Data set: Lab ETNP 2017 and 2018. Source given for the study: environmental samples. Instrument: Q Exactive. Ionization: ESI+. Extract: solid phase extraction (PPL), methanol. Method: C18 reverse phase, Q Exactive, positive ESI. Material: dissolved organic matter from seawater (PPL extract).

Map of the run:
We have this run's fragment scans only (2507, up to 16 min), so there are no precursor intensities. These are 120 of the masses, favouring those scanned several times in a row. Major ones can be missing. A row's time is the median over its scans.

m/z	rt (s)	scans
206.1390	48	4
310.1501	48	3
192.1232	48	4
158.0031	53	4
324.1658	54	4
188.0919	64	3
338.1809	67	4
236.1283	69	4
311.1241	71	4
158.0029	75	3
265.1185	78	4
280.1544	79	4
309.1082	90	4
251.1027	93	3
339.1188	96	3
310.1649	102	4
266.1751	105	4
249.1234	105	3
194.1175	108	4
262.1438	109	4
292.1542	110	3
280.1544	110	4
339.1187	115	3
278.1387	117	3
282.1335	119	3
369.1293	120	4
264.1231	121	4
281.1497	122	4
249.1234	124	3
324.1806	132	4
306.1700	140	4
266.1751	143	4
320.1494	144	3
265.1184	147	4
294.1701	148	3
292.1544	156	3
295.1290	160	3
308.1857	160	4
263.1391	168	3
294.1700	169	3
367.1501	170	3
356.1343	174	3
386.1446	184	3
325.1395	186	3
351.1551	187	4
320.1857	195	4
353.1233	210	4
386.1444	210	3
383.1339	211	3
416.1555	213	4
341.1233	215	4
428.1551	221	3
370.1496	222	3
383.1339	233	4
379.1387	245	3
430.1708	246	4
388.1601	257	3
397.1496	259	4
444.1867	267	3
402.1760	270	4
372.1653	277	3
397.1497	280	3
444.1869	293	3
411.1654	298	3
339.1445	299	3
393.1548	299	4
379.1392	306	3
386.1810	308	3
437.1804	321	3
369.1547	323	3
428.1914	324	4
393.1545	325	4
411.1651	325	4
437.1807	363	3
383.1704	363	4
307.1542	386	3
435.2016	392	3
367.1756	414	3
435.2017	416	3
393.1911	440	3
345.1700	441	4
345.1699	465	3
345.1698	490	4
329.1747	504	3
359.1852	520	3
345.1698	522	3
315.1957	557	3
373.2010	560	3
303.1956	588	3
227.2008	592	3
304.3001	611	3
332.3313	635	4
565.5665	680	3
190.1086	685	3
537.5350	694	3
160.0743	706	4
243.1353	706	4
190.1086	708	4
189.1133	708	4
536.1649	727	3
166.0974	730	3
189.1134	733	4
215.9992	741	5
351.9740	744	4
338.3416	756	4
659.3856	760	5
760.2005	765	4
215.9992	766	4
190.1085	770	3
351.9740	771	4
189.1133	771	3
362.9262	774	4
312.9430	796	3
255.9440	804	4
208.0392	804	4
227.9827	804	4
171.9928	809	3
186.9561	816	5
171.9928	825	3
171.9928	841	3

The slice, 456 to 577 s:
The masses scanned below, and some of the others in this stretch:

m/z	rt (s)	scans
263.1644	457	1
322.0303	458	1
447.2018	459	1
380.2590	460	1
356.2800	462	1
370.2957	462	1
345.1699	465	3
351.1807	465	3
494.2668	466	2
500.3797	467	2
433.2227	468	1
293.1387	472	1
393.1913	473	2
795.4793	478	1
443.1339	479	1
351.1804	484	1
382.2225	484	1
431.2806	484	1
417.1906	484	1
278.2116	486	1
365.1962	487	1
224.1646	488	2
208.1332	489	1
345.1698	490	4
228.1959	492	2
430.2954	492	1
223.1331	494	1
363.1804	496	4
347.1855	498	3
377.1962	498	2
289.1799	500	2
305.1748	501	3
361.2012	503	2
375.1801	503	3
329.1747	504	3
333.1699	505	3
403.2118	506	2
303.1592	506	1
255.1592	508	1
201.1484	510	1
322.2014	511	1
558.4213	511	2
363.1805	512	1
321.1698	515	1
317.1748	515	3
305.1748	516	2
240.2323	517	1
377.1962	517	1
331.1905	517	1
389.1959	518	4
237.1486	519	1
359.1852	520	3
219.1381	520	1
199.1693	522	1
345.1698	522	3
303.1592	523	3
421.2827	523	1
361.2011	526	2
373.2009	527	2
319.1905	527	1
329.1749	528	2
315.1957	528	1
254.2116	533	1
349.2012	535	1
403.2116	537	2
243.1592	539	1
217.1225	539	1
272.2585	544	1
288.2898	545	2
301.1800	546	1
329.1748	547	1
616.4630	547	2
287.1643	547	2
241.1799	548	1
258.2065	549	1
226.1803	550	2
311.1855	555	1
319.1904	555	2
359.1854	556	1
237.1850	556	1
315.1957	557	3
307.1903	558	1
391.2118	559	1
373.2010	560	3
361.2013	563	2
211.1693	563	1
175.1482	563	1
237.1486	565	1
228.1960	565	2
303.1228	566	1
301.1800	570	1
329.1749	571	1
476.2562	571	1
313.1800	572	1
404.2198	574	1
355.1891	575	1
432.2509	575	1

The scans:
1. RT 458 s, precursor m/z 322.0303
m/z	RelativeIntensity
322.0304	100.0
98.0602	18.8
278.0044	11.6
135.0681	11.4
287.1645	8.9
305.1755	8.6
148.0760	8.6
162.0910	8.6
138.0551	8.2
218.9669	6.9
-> Low-mass fragments fit 98.0602 C5H8NO+.

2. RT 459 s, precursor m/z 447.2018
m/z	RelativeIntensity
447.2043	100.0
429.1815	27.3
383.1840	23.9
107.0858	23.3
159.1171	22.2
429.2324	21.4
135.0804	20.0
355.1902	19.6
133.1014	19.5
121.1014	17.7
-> The ion is C24H31O8+. Estimated probability 0.98.
Peak formulas, by exact mass: 447.2043: C24H31O8+ precursor; 355.1902: C22H27O4+; 159.1171: C12H15+; 135.0804: C9H11O+; 133.1014: C10H13+; 121.1014: C9H13+; 107.0858: C8H11+

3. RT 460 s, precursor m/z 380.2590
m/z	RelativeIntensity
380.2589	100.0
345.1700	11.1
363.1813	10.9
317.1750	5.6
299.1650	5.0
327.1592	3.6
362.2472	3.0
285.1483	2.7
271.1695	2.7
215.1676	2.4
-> Not annotated.

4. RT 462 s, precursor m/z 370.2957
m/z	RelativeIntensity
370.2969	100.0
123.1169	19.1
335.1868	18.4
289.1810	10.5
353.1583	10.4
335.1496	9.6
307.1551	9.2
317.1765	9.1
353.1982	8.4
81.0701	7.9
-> Ion formula probably C21H40NO4+.

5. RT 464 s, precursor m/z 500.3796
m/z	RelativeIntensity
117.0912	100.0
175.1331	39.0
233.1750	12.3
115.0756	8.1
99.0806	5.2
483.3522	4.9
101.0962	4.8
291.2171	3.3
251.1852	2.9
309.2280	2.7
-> Likely PPG (8), CC(O)COC(C)COC(C)COC(C)COC(C)COC(C)COC(C)COC(C)CO (C24H50O9, [M+NH4]+). Estimated probability 0.75. Class: Organooxygen compounds.
Candidates for C24H50O9 [M+NH4]+, with the chance of each: PPG (8), CC(O)COC(C)COC(C)COC(C)COC(C)COC(C)COC(C)COC(C)CO, p=75%; OCCCOCCCOCCCOCCCOCCCOCCCOCCCOCCCO, p=5%; CC(O)COC(C)COC(C)COC(C)COCC(C)OCC(C)OCC(C)OCC(C)O, p=4%; something else, p=16%
Peak formulas, by exact mass: 483.3522: C24H51O9+; 233.1750: C12H25O4+; 175.1331: C9H19O3+; 117.0912: C6H13O2+; 115.0756: C6H11O2+; 101.0962: C6H13O+; 99.0806: C6H11O+

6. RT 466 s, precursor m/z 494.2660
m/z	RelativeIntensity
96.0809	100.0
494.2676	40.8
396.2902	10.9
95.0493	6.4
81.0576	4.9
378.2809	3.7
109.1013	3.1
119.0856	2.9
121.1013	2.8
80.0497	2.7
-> Precursor loses H3PO4 to 396.2902. Low-mass fragments fit 96.0809 C6H10N+, 95.0493 C6H7O+. Candidate ion formulas, none certain: C28H36N3O5+, score 0.14.

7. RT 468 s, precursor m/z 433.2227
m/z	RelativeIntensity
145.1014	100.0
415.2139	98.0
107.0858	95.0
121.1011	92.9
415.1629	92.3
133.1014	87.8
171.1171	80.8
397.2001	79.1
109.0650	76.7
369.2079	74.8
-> Ion C24H33O7+, likely [M+H]+ of C24H32O7; structure open. Estimated probability 0.71.
Peak formulas, by exact mass: 397.2001: C24H29O5+; 171.1171: C13H15+; 145.1014: C11H13+; 133.1014: C10H13+; 121.1011: C9H13+; 109.0650: C7H9O+; 107.0858: C8H11+

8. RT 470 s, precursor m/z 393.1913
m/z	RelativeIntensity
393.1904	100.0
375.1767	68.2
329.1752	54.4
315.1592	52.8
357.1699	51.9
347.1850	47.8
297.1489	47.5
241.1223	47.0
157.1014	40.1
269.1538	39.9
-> Ion C21H29O7+, likely [M+H]+ of C21H28O7; structure open. Estimated probability 0.89. Class: Prenol lipids.
Peak formulas, by exact mass: 393.1904: C21H29O7+ precursor; 357.1699: C21H25O5+; 347.1850: C20H27O5+; 329.1752: C20H25O4+; 315.1592: C19H23O4+; 297.1489: C19H21O3+; 269.1538: C18H21O2+; 241.1223: C16H17O2+; 157.1014: C12H13+

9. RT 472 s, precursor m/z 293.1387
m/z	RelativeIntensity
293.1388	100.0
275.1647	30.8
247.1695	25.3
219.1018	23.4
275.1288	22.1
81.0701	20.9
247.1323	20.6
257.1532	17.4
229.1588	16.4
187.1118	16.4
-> The ion is C16H21O5+. Estimated probability 1.00.
Peak formulas, by exact mass: 293.1388: C16H21O5+ precursor; 275.1288: C16H19O4+; 247.1323: C15H19O3+; 219.1018: C13H15O3+; 187.1118: C13H15O+; 81.0701: C6H9+

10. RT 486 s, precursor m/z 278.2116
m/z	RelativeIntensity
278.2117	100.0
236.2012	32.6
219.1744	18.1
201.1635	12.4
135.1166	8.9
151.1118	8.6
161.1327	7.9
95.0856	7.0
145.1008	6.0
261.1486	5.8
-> Ion C17H28NO2+, likely [M+H]+ of C17H27NO2; structure open. Estimated probability 0.90.
Peak formulas, by exact mass: 278.2117: C17H28NO2+ precursor; 236.2012: C15H26NO+; 219.1744: C15H23O+; 201.1635: C15H21+; 161.1327: C12H17+; 151.1118: C10H15O+; 145.1008: C11H13+; 135.1166: C10H15+; 95.0856: C7H11+

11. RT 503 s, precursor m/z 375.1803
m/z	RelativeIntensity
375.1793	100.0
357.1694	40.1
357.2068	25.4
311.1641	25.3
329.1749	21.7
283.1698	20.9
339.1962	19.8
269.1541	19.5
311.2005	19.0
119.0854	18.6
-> The ion is C21H27O6+. Estimated probability 1.00.
Peak formulas, by exact mass: 375.1793: C21H27O6+ precursor; 357.1694: C21H25O5+; 329.1749: C20H25O4+; 311.1641: C20H23O3+; 283.1698: C19H23O2+; 269.1541: C18H21O2+; 119.0854: C9H11+

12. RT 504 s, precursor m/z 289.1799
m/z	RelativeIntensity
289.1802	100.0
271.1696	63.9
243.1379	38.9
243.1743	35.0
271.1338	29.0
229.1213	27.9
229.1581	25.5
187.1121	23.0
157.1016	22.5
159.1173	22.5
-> The ion is C18H25O3+. Estimated probability 1.00.
Peak formulas, by exact mass: 289.1802: C18H25O3+ precursor; 271.1696: C18H23O2+; 243.1743: C17H23O+; 243.1379: C16H19O2+; 229.1581: C16H21O+; 187.1121: C13H15O+; 159.1173: C12H15+; 157.1016: C12H13+

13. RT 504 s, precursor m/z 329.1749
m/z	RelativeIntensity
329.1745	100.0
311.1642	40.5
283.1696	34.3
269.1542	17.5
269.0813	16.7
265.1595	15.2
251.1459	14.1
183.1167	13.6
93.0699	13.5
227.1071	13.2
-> The ion is C20H25O4+. Estimated probability 0.99.
Peak formulas, by exact mass: 329.1745: C20H25O4+ precursor; 311.1642: C20H23O3+; 283.1696: C19H23O2+; 269.1542: C18H21O2+; 265.1595: C19H21O+; 227.1071: C15H15O2+; 183.1167: C14H15+; 93.0699: C7H9+

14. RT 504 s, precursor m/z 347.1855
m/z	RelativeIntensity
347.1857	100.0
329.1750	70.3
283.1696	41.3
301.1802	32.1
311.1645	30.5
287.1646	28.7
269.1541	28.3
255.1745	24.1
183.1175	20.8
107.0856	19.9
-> The ion is C20H27O5+. Estimated probability 1.00.
Peak formulas, by exact mass: 347.1857: C20H27O5+ precursor; 329.1750: C20H25O4+; 311.1645: C20H23O3+; 301.1802: C19H25O3+; 287.1646: C18H23O3+; 283.1696: C19H23O2+; 269.1541: C18H21O2+; 255.1745: C18H23O+; 183.1175: C14H15+; 107.0856: C8H11+

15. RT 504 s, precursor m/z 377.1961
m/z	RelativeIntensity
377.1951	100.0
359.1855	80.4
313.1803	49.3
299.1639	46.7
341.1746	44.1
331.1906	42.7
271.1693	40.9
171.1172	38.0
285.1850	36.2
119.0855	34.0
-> The ion is C21H29O6+. Estimated probability 1.00.
Peak formulas, by exact mass: 377.1951: C21H29O6+ precursor; 359.1855: C21H27O5+; 341.1746: C21H25O4+; 331.1906: C20H27O4+; 313.1803: C20H25O3+; 299.1639: C19H23O3+; 285.1850: C19H25O2+; 271.1693: C18H23O2+; 171.1172: C13H15+; 119.0855: C9H11+

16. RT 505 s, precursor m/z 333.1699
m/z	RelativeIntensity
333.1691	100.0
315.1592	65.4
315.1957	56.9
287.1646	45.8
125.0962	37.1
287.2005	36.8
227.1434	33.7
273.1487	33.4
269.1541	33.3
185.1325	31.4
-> The ion is C19H25O5+. Estimated probability 1.00.
Peak formulas, by exact mass: 333.1691: C19H25O5+ precursor; 315.1592: C19H23O4+; 287.1646: C18H23O3+; 273.1487: C17H21O3+; 269.1541: C18H21O2+; 227.1434: C16H19O+; 185.1325: C14H17+; 125.0962: C8H13O+

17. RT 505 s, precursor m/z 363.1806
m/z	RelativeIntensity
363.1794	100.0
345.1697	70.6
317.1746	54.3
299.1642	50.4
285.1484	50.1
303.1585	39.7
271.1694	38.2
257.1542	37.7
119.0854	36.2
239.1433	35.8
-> Ion C20H27O6+, likely [M+H]+ of C20H26O6; structure open. Estimated probability 0.92.
Peak formulas, by exact mass: 363.1794: C20H27O6+ precursor; 345.1697: C20H25O5+; 317.1746: C19H25O4+; 303.1585: C18H23O4+; 299.1642: C19H23O3+; 285.1484: C18H21O3+; 271.1694: C18H23O2+; 257.1542: C17H21O2+; 239.1433: C17H19O+; 119.0854: C9H11+

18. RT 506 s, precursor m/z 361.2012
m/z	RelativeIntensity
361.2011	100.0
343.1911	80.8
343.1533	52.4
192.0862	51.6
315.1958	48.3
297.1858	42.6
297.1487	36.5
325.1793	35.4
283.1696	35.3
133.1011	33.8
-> The ion is C21H29O5+. Estimated probability 0.99.
Peak formulas, by exact mass: 361.2011: C21H29O5+ precursor; 343.1911: C21H27O4+; 325.1793: C21H25O3+; 315.1958: C20H27O3+; 297.1858: C20H25O2+; 297.1487: C19H21O3+; 283.1696: C19H23O2+; 133.1011: C10H13+

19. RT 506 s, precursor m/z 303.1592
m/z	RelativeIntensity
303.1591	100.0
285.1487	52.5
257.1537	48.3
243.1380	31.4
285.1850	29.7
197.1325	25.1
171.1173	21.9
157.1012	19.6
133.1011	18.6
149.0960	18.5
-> The ion is C18H23O4+. Estimated probability 1.00.
Peak formulas, by exact mass: 303.1591: C18H23O4+ precursor; 285.1487: C18H21O3+; 257.1537: C17H21O2+; 243.1380: C16H19O2+; 197.1325: C15H17+; 171.1173: C13H15+; 157.1012: C12H13+; 149.0960: C10H13O+; 133.1011: C10H13+

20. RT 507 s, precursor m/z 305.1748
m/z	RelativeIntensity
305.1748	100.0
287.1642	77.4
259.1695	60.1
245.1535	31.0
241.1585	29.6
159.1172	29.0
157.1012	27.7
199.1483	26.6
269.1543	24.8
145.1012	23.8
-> Level 3: related to the [M+H]+ ion of parthenolide, C=C1C(=O)OC2C1CCC(C)=CCCC1(C)OC21, with +C3H4O (+56.0262 Da). Ion C18H25O4+, neutral C18H24O4. The scaffold is a hypothesis.
Peak formulas, by exact mass: 305.1748: C18H25O4+ precursor; 287.1642: C18H23O3+; 269.1543: C18H21O2+; 259.1695: C17H23O2+; 245.1535: C16H21O2+; 241.1585: C17H21O+; 159.1172: C12H15+; 157.1012: C12H13+; 145.1012: C11H13+

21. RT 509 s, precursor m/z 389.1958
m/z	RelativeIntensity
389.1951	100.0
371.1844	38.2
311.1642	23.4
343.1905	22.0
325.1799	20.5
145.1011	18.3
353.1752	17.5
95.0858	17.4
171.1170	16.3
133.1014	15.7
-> The ion is C22H29O6+. Estimated probability 1.00.
Peak formulas, by exact mass: 389.1951: C22H29O6+ precursor; 371.1844: C22H27O5+; 353.1752: C22H25O4+; 343.1905: C21H27O4+; 325.1799: C21H25O3+; 311.1642: C20H23O3+; 171.1170: C13H15+; 145.1011: C11H13+; 133.1014: C10H13+; 95.0858: C7H11+

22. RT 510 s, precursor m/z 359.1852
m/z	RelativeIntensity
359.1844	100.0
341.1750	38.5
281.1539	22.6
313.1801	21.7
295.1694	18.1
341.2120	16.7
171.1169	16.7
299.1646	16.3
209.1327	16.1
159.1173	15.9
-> The ion is C21H27O5+. Estimated probability 1.00.
Peak formulas, by exact mass: 359.1844: C21H27O5+ precursor; 341.1750: C21H25O4+; 313.1801: C20H25O3+; 299.1646: C19H23O3+; 295.1694: C20H23O2+; 281.1539: C19H21O2+; 209.1327: C16H17+; 171.1169: C13H15+; 159.1173: C12H15+

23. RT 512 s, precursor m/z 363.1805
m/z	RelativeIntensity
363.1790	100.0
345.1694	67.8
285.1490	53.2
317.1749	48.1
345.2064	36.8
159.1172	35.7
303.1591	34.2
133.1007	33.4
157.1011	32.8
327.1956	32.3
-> Ion C20H27O6+, likely [M+H]+ of C20H26O6; structure open. Estimated probability 0.91.
Peak formulas, by exact mass: 363.1790: C20H27O6+ precursor; 345.1694: C20H25O5+; 317.1749: C19H25O4+; 303.1591: C18H23O4+; 285.1490: C18H21O3+; 159.1172: C12H15+; 157.1011: C12H13+; 133.1007: C10H13+

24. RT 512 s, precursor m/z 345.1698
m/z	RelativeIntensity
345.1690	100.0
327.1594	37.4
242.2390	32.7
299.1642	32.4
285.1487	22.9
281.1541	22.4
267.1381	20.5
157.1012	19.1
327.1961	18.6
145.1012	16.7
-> The ion is C20H25O5+. Estimated probability 1.00.
Peak formulas, by exact mass: 345.1690: C20H25O5+ precursor; 327.1594: C20H23O4+; 299.1642: C19H23O3+; 285.1487: C18H21O3+; 281.1541: C19H21O2+; 267.1381: C18H19O2+; 157.1012: C12H13+; 145.1012: C11H13+

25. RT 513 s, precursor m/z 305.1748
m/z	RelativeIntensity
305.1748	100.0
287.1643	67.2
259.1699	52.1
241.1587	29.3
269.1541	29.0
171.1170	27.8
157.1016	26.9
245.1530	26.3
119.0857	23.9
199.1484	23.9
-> The ion is C18H25O4+. Estimated probability 1.00.
Peak formulas, by exact mass: 305.1748: C18H25O4+ precursor; 287.1643: C18H23O3+; 269.1541: C18H21O2+; 259.1699: C17H23O2+; 245.1530: C16H21O2+; 241.1587: C17H21O+; 199.1484: C15H19+; 171.1170: C13H15+; 157.1016: C12H13+; 119.0857: C9H11+

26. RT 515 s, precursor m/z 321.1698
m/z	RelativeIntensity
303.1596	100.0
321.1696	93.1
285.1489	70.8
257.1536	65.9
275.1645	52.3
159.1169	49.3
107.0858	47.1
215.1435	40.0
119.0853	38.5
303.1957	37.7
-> Ion C18H25O5+, likely [M+H]+ of C18H24O5; structure open. Estimated probability 0.90.
Peak formulas, by exact mass: 321.1696: C18H25O5+ precursor; 303.1596: C18H23O4+; 285.1489: C18H21O3+; 275.1645: C17H23O3+; 257.1536: C17H21O2+; 215.1435: C15H19O+; 159.1169: C12H15+; 119.0853: C9H11+; 107.0858: C8H11+

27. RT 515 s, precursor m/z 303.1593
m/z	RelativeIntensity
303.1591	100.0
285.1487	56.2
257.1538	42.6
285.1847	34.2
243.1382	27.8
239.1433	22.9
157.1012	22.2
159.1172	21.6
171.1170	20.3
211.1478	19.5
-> The ion is C18H23O4+. Estimated probability 1.00.
Peak formulas, by exact mass: 303.1591: C18H23O4+ precursor; 285.1487: C18H21O3+; 257.1538: C17H21O2+; 243.1382: C16H19O2+; 239.1433: C17H19O+; 211.1478: C16H19+; 171.1170: C13H15+; 159.1172: C12H15+; 157.1012: C12H13+

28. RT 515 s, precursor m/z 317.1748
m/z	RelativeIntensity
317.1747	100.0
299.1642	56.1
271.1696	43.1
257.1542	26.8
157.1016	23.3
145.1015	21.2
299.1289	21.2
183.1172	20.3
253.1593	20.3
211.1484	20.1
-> The ion is C19H25O4+. Estimated probability 1.00.
Peak formulas, by exact mass: 317.1747: C19H25O4+ precursor; 299.1642: C19H23O3+; 271.1696: C18H23O2+; 257.1542: C17H21O2+; 253.1593: C18H21O+; 211.1484: C16H19+; 183.1172: C14H15+; 157.1016: C12H13+; 145.1015: C11H13+

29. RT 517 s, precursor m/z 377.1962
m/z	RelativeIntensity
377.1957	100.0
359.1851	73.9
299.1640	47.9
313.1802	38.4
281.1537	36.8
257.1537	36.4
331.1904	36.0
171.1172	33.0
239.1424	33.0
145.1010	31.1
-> The ion is C21H29O6+. Estimated probability 1.00. Class: Prenol lipids.
Peak formulas, by exact mass: 377.1957: C21H29O6+ precursor; 359.1851: C21H27O5+; 331.1904: C20H27O4+; 313.1802: C20H25O3+; 299.1640: C19H23O3+; 281.1537: C19H21O2+; 257.1537: C17H21O2+; 239.1424: C17H19O+; 171.1172: C13H15+; 145.1010: C11H13+

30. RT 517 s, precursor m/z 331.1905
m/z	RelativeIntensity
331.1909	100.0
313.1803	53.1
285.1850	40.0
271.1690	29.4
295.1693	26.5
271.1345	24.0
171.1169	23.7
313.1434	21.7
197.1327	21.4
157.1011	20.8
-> The ion is C20H27O4+. Estimated probability 1.00.
Peak formulas, by exact mass: 331.1909: C20H27O4+ precursor; 313.1803: C20H25O3+; 295.1693: C20H23O2+; 285.1850: C19H25O2+; 271.1690: C18H23O2+; 197.1327: C15H17+; 171.1169: C13H15+; 157.1011: C12H13+

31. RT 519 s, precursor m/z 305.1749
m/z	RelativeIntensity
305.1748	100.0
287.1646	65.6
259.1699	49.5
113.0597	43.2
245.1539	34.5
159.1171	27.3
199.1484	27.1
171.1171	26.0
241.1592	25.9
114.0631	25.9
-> The ion is C18H25O4+. Estimated probability 1.00.
Peak formulas, by exact mass: 305.1748: C18H25O4+ precursor; 287.1646: C18H23O3+; 259.1699: C17H23O2+; 245.1539: C16H21O2+; 241.1592: C17H21O+; 199.1484: C15H19+; 171.1171: C13H15+; 159.1171: C12H15+; 113.0597: C6H9O2+

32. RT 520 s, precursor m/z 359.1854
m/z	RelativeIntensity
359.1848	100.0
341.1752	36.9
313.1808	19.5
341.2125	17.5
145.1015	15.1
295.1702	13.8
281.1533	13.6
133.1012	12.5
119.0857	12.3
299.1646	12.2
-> The ion is C21H27O5+. Estimated probability 0.99.
Peak formulas, by exact mass: 359.1848: C21H27O5+ precursor; 341.1752: C21H25O4+; 313.1808: C20H25O3+; 299.1646: C19H23O3+; 295.1702: C20H23O2+; 281.1533: C19H21O2+; 145.1015: C11H13+; 133.1012: C10H13+; 119.0857: C9H11+

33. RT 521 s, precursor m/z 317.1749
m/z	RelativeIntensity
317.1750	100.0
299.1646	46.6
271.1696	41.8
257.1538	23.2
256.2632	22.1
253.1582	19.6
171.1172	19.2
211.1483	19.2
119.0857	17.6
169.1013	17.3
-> The ion is C19H25O4+. Estimated probability 1.00.
Peak formulas, by exact mass: 317.1750: C19H25O4+ precursor; 299.1646: C19H23O3+; 271.1696: C18H23O2+; 257.1538: C17H21O2+; 253.1582: C18H21O+; 211.1483: C16H19+; 171.1172: C13H15+; 169.1013: C13H13+; 119.0857: C9H11+

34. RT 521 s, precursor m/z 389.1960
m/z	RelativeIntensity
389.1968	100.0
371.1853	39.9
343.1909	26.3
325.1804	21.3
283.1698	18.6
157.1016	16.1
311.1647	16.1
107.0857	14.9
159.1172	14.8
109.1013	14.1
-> The ion is C22H29O6+. Estimated probability 1.00.
Peak formulas, by exact mass: 389.1968: C22H29O6+ precursor; 371.1853: C22H27O5+; 343.1909: C21H27O4+; 325.1804: C21H25O3+; 311.1647: C20H23O3+; 283.1698: C19H23O2+; 159.1172: C12H15+; 157.1016: C12H13+; 109.1013: C8H13+; 107.0857: C8H11+

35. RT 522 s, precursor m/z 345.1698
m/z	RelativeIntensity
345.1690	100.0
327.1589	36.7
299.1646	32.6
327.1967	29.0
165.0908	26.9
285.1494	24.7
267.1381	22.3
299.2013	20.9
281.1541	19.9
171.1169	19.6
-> The ion is C20H25O5+. Estimated probability 1.00.
Peak formulas, by exact mass: 345.1690: C20H25O5+ precursor; 327.1589: C20H23O4+; 299.1646: C19H23O3+; 285.1494: C18H21O3+; 281.1541: C19H21O2+; 267.1381: C18H19O2+; 171.1169: C13H15+; 165.0908: C10H13O2+

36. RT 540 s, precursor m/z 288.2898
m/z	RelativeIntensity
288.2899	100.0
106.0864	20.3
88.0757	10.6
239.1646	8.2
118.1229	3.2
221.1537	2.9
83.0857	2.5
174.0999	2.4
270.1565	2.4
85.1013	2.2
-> The ion is C17H38NO2+. Estimated probability 0.99.
Candidates for C17H34O2 [M+NH4]+, with the chance of each: Methyl hexadecanoate, CCCCCCCCCCCCCCCC(=O)OC, p=28%; FA 17:0, CCCCCCCCCCCCCCCCC(=O)O, p=19%; something else, p=53%
Peak formulas, by exact mass: 288.2899: C17H38NO2+ precursor; 118.1229: C6H16NO+; 106.0864: C4H12NO2+; 88.0757: C4H10NO+; 85.1013: C6H13+; 83.0857: C6H11+

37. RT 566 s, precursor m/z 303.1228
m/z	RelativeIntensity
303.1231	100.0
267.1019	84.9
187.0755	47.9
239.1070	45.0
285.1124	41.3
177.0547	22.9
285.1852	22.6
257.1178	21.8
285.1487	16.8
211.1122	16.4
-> The ion is C17H19O5+. Estimated probability 1.00.
Peak formulas, by exact mass: 303.1231: C17H19O5+ precursor; 285.1124: C17H17O4+; 267.1019: C17H15O3+; 257.1178: C16H17O3+; 239.1070: C16H15O2+; 211.1122: C15H15O+; 187.0755: C12H11O2+; 177.0547: C10H9O3+

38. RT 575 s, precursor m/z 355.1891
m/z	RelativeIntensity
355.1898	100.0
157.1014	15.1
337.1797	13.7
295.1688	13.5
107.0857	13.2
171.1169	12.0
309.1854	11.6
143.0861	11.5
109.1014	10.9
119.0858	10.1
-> Ion formula probably C20H28NaO4+. Another ion of the same compound would help confirm this. Estimated probability 0.80.
Peak formulas, by exact mass: 355.1898: C20H28NaO4+ precursor; 295.1688: C20H23O2+; 171.1169: C13H15+; 157.1014: C12H13+; 143.0861: C11H11+; 119.0858: C9H11+; 109.1014: C8H13+; 107.0857: C8H11+

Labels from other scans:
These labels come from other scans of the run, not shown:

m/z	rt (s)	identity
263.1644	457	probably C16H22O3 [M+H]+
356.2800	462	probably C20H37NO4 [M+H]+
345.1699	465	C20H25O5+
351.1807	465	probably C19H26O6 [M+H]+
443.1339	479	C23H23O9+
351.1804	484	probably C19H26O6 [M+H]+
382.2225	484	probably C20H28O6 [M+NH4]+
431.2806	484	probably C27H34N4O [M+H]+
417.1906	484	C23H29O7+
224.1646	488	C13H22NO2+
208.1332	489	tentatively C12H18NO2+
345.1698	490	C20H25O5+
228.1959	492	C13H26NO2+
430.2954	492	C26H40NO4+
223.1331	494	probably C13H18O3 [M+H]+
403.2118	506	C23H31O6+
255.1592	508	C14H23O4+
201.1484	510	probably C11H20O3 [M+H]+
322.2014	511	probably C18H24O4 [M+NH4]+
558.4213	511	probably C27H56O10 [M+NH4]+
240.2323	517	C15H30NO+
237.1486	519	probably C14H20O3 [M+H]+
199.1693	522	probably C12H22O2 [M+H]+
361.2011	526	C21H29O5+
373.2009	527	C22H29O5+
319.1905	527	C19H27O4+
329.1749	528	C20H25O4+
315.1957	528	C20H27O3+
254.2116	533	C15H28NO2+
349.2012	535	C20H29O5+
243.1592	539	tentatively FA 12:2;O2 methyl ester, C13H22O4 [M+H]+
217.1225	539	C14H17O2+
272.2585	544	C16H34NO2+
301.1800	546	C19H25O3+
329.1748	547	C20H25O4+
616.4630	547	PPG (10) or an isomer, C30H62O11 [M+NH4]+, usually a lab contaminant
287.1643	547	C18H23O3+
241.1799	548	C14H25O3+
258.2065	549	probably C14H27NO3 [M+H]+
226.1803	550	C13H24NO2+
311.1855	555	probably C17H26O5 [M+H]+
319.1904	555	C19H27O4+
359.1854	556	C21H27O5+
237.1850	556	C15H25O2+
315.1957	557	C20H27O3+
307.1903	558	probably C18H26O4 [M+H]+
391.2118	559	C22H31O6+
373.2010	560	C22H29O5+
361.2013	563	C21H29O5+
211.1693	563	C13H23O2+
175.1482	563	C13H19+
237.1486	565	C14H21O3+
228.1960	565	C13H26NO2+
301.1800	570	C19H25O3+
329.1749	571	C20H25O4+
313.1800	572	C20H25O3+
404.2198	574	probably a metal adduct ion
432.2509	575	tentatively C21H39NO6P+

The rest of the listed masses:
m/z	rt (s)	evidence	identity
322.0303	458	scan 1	not assigned
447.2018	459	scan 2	C24H31O8+
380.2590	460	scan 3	not assigned
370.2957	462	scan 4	tentatively C21H40NO4+
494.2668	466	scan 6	not assigned
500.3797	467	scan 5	likely PPG (8), C24H50O9 [M+NH4]+, usually a lab contaminant
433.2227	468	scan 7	probably C24H32O7 [M+H]+
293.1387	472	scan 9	C16H21O5+
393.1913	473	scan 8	probably C21H28O7 [M+H]+
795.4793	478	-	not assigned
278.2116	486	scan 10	probably C17H27NO2 [M+H]+
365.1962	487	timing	probably [M+H]+ of the molecule that gives 382.2225 (C20H28O6)
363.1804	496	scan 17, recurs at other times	probably C20H26O6 [M+H]+ (perhaps background, or a peak's tail)
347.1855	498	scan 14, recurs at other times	C20H27O5+ (perhaps background, or a peak's tail)
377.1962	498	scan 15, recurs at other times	C21H29O6+ (perhaps background, or a peak's tail)
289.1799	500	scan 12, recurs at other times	C18H25O3+ (perhaps background, or a peak's tail)
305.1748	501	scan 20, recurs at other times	probably C18H24O4 [M+H]+ (perhaps background, or a peak's tail)
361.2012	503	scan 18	C21H29O5+
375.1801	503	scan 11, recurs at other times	C21H27O6+ (perhaps background, or a peak's tail)
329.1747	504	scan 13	C20H25O4+
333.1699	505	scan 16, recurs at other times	C19H25O5+ (perhaps background, or a peak's tail)
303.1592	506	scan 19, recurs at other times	C18H23O4+ (perhaps background, or a peak's tail)
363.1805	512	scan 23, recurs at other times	probably C20H26O6 [M+H]+ (perhaps background, or a peak's tail)
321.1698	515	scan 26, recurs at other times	probably C18H24O5 [M+H]+ (perhaps background, or a peak's tail)
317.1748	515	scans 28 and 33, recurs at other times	C19H25O4+ (perhaps background, or a peak's tail)
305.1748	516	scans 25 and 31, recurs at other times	C18H25O4+ (perhaps background, or a peak's tail)
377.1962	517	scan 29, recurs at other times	C21H29O6+ (perhaps background, or a peak's tail)
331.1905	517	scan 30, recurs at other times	C20H27O4+ (perhaps background, or a peak's tail)
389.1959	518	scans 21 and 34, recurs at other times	C22H29O6+ (perhaps background, or a peak's tail)
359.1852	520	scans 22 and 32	C21H27O5+
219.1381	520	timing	probably [M+H-H2O]+ of the molecule that gives 237.1486 (C14H20O3)
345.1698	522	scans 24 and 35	C20H25O5+
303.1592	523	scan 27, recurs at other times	C18H23O4+ (perhaps background, or a peak's tail)
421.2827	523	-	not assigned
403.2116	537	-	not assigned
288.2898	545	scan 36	C17H38NO2+
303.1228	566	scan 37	C17H19O5+
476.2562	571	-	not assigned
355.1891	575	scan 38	tentatively C20H28NaO4+

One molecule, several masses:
- At 484 s, 2 masses probably come from one molecule, C20H28O6: 382.2225 [M+NH4]+ and 365.1962 [M+H]+.
- At 519 s, 2 masses probably come from one molecule, C14H20O3: 237.1486 [M+H]+ and 219.1381 [M+H-H2O]+.